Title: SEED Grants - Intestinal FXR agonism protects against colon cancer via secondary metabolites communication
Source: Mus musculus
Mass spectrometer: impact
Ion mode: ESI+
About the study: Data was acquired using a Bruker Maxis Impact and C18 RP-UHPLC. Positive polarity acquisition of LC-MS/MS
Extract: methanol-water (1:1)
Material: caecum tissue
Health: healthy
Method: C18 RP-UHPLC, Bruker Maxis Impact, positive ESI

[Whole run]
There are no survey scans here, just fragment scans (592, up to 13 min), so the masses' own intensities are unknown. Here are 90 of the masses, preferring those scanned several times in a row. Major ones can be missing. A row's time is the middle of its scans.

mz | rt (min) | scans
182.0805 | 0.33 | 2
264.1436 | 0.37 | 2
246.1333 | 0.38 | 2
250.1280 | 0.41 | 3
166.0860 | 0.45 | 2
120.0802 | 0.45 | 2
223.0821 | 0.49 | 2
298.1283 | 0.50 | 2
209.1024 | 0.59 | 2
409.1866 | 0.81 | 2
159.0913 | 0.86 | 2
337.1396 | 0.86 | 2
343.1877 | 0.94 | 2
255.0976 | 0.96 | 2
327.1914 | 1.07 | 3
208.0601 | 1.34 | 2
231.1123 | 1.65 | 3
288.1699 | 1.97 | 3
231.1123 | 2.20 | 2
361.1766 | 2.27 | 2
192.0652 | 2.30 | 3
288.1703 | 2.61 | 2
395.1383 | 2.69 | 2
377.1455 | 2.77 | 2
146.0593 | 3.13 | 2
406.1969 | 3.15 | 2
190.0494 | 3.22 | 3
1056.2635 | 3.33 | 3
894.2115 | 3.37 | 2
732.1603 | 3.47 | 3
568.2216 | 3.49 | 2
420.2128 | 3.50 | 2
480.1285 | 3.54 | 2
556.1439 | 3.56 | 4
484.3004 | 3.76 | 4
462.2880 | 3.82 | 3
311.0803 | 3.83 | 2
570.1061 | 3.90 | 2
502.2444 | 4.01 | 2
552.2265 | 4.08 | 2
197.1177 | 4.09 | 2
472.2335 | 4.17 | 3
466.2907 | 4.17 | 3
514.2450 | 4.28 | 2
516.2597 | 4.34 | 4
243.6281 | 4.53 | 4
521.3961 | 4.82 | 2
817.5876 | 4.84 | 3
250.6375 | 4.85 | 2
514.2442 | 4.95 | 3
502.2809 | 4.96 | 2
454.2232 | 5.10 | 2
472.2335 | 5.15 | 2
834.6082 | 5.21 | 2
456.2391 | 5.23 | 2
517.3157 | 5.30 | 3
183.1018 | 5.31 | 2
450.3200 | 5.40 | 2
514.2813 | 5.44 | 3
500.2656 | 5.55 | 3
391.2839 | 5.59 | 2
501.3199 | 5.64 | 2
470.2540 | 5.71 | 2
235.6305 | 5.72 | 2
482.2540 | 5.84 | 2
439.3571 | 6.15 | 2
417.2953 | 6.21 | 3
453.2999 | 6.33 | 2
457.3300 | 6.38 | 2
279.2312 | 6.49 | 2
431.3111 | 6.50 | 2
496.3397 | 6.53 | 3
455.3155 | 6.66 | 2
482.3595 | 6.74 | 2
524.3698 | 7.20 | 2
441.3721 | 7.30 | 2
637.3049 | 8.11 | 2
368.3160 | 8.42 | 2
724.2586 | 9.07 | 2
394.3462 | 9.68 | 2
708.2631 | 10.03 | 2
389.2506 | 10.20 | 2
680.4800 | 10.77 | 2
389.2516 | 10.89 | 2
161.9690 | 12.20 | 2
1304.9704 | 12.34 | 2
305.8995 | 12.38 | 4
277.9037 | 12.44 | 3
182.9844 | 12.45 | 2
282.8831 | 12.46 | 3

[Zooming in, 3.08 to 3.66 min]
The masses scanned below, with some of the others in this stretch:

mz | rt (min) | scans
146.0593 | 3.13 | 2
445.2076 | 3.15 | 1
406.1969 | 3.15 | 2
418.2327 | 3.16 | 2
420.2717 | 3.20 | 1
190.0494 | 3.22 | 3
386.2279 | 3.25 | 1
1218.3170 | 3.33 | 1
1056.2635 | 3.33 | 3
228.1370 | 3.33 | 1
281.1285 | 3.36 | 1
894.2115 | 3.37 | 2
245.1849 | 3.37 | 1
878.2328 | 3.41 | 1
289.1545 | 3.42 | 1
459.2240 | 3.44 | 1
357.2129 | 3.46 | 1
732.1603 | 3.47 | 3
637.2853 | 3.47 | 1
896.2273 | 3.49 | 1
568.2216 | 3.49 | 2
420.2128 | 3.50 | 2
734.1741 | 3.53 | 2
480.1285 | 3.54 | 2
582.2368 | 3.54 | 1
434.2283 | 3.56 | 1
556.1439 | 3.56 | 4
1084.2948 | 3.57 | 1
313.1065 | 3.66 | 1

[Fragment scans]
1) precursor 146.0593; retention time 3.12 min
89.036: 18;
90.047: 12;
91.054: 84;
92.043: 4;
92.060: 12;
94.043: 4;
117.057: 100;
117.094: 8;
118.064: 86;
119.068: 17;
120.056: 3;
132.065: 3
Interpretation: Ion formula C9H8NO+; adduct and structure open.

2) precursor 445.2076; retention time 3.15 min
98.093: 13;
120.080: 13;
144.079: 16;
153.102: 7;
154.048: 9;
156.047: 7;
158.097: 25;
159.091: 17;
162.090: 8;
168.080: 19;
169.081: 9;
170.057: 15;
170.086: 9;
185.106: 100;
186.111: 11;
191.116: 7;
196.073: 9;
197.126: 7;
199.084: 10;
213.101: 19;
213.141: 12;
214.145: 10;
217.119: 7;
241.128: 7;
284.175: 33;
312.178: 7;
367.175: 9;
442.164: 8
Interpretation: Small ions: 159.091 C10H11N2+, 153.102 C8H13N2O+, 144.079 C10H10N+, 120.080 C8H10N+. Commonly read as 159.091 (tryptophan immonium), though other structures fit.

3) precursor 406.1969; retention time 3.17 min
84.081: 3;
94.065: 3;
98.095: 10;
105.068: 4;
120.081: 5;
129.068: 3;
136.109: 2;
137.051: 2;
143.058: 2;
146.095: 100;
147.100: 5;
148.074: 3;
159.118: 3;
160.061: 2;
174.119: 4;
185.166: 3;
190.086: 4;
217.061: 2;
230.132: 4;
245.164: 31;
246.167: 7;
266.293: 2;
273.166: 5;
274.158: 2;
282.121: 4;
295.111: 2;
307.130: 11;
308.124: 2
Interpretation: Ion formula probably C20H28N3O6+.

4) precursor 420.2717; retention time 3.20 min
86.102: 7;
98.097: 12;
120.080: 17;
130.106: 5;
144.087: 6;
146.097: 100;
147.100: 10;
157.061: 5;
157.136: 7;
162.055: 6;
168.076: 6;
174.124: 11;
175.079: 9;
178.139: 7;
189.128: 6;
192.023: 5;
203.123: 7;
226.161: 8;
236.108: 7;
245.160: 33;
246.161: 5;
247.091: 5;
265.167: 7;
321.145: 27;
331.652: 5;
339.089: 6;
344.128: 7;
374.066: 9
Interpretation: Small ions: 120.080 C8H10N+, 98.097 C6H12N+. Commonly read as 120.080 (phenylalanine immonium), though other structures fit.

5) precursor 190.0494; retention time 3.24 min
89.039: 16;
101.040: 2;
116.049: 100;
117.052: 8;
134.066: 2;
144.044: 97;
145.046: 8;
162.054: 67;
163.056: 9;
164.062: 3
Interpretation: [M+H]+ of C10H7NO3; best candidate, uncertain: Kynurenic acid, O=C(O)c1cc(=O)c2ccccc2[nH]1.
Chance of each structure for C10H7NO3 [M+H]+:
Kynurenic acid, O=C(O)c1cc(=O)c2ccccc2[nH]1: 50%
8-hydroxy-2-quinolinecarboxylic acid, O=C(O)c1ccc2cccc(O)c2n1: 5%
other: 45%

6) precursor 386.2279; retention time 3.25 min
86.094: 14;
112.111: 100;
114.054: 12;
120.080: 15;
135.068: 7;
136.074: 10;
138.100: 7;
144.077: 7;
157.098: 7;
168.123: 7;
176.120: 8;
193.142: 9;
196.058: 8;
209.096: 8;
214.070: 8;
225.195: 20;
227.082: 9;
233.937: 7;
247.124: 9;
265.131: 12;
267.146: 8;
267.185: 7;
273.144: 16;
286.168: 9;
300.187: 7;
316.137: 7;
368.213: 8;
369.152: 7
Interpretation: Ion formula probably C18H32N3O6+.

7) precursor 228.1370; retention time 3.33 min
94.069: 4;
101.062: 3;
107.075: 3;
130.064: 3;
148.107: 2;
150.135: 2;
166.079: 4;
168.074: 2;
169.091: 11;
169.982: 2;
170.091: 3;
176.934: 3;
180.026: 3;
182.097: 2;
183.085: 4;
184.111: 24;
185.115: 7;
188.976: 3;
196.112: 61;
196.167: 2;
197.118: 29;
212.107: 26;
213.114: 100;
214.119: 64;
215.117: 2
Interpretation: C15H18NO+; most likely C15H17NO as [M+H]+. No structure assigned.

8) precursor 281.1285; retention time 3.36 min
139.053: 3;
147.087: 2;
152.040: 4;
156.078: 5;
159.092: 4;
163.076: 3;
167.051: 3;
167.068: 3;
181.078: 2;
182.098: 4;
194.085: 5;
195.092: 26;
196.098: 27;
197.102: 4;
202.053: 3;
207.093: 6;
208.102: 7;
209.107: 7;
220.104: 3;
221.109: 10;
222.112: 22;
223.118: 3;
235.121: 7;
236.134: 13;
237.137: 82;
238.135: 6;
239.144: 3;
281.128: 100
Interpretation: C17H17N2O2+; most likely C17H16N2O2 as [M+H]+. No structure assigned.

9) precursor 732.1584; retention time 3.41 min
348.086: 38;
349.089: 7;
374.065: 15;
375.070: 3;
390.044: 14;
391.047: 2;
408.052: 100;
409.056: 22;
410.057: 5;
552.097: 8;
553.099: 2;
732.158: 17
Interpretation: Candidate ion formulas, none certain: C27H35NNaO21+, score 0.26. Neutral losses: C12H20O10 to 408.052.

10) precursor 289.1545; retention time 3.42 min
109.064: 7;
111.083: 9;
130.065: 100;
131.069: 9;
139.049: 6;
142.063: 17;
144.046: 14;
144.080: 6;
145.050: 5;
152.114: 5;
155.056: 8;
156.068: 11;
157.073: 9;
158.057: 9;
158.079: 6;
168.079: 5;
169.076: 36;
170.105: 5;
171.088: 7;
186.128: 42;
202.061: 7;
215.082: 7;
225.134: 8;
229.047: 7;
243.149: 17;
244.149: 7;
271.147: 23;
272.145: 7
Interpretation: C16H21N2O3+; most likely C16H20N2O3 as [M+H]+. No structure assigned.

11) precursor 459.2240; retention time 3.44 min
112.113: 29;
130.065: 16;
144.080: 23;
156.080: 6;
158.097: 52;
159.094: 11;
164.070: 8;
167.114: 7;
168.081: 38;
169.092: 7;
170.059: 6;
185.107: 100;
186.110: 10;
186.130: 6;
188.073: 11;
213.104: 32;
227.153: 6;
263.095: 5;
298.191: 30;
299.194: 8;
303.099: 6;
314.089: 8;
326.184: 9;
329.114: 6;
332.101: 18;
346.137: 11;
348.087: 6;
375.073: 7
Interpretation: Ion formula probably C23H31N4O6+.

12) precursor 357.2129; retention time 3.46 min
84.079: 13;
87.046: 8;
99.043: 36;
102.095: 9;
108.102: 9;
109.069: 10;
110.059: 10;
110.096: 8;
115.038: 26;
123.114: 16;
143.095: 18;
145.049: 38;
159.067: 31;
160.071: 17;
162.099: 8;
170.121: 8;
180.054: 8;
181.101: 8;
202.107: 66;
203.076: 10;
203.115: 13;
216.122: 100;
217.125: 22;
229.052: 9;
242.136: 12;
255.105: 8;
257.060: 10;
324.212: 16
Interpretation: Reads as magnesium adduct ion (MgC17H34N2O2Cl+).

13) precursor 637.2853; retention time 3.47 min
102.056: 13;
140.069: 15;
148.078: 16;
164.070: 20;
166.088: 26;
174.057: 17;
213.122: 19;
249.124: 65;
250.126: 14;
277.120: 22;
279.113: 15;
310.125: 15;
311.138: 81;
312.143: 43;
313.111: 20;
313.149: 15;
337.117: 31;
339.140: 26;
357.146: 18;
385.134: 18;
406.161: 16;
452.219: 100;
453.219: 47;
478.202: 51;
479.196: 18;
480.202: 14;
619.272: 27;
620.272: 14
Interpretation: C33H41N4O9+; most likely C33H40N4O9 as [M+H]+. No structure assigned. A better scan would help confirm this.

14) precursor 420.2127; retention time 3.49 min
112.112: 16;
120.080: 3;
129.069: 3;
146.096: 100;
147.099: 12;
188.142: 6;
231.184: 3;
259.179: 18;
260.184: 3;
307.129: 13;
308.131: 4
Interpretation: Ion formula probably C21H30N3O6+.

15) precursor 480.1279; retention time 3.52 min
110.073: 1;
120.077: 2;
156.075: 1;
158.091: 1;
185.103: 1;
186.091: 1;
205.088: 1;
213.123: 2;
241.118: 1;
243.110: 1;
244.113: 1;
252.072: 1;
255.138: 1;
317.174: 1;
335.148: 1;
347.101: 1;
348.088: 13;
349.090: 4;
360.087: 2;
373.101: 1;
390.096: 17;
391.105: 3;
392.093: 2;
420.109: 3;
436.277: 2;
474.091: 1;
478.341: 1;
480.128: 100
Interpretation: Ion formula probably C25H22NO9+. A better scan would help confirm this.

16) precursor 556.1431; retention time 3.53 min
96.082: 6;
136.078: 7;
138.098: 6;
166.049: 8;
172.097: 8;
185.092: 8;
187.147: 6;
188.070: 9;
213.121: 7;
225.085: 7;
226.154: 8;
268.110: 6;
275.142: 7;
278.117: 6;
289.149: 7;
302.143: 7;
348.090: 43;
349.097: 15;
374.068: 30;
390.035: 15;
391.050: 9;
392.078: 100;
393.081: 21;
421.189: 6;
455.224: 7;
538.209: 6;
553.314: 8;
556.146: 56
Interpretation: Candidate ion formulas, none certain: C19H30N3O14S+, score 0.15. Small ions: 172.097 C8H14NO3+.

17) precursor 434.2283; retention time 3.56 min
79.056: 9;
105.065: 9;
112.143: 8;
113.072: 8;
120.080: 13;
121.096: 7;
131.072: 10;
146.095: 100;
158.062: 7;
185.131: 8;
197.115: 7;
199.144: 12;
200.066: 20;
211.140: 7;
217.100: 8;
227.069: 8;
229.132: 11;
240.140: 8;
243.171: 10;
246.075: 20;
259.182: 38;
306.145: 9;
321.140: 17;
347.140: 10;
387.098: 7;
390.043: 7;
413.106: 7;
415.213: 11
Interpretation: Small ions: 121.096 C4H13N2O2+, 120.080 C8H10N+, 105.065 C3H9N2O2+.

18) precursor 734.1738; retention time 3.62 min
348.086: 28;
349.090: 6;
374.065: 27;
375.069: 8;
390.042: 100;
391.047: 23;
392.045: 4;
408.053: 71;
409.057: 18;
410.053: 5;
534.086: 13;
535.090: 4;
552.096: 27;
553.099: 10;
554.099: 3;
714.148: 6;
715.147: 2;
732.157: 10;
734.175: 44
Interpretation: Candidate ion formulas, none certain: C27H37NNaO21+, score 0.10.

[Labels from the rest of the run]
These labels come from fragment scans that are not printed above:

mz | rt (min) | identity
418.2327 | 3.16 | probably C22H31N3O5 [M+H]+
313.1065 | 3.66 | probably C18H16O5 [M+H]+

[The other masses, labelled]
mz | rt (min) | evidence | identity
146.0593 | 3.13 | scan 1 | C9H8NO+
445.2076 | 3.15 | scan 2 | not assigned
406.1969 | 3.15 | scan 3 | tentatively C20H28N3O6+
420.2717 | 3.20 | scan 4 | not assigned
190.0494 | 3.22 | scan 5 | tentatively Kynurenic acid, C10H7NO3 [M+H]+
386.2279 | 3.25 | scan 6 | tentatively C18H32N3O6+
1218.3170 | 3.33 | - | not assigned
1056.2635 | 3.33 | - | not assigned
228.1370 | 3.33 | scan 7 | probably C15H17NO [M+H]+
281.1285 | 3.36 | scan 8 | probably C17H16N2O2 [M+H]+
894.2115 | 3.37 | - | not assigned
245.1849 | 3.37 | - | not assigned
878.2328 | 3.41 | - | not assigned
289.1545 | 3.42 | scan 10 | probably C16H20N2O3 [M+H]+
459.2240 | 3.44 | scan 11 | tentatively C23H31N4O6+
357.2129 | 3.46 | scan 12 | probably a magnesium adduct ion
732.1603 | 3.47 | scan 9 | not assigned
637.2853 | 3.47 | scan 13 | probably C33H40N4O9 [M+H]+
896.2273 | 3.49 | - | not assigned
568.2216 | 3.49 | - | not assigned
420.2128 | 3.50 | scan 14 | tentatively C21H30N3O6+
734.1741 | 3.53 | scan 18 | not assigned
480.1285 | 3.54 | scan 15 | tentatively C25H22NO9+
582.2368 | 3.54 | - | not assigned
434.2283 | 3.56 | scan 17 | not assigned
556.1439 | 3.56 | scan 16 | not assigned
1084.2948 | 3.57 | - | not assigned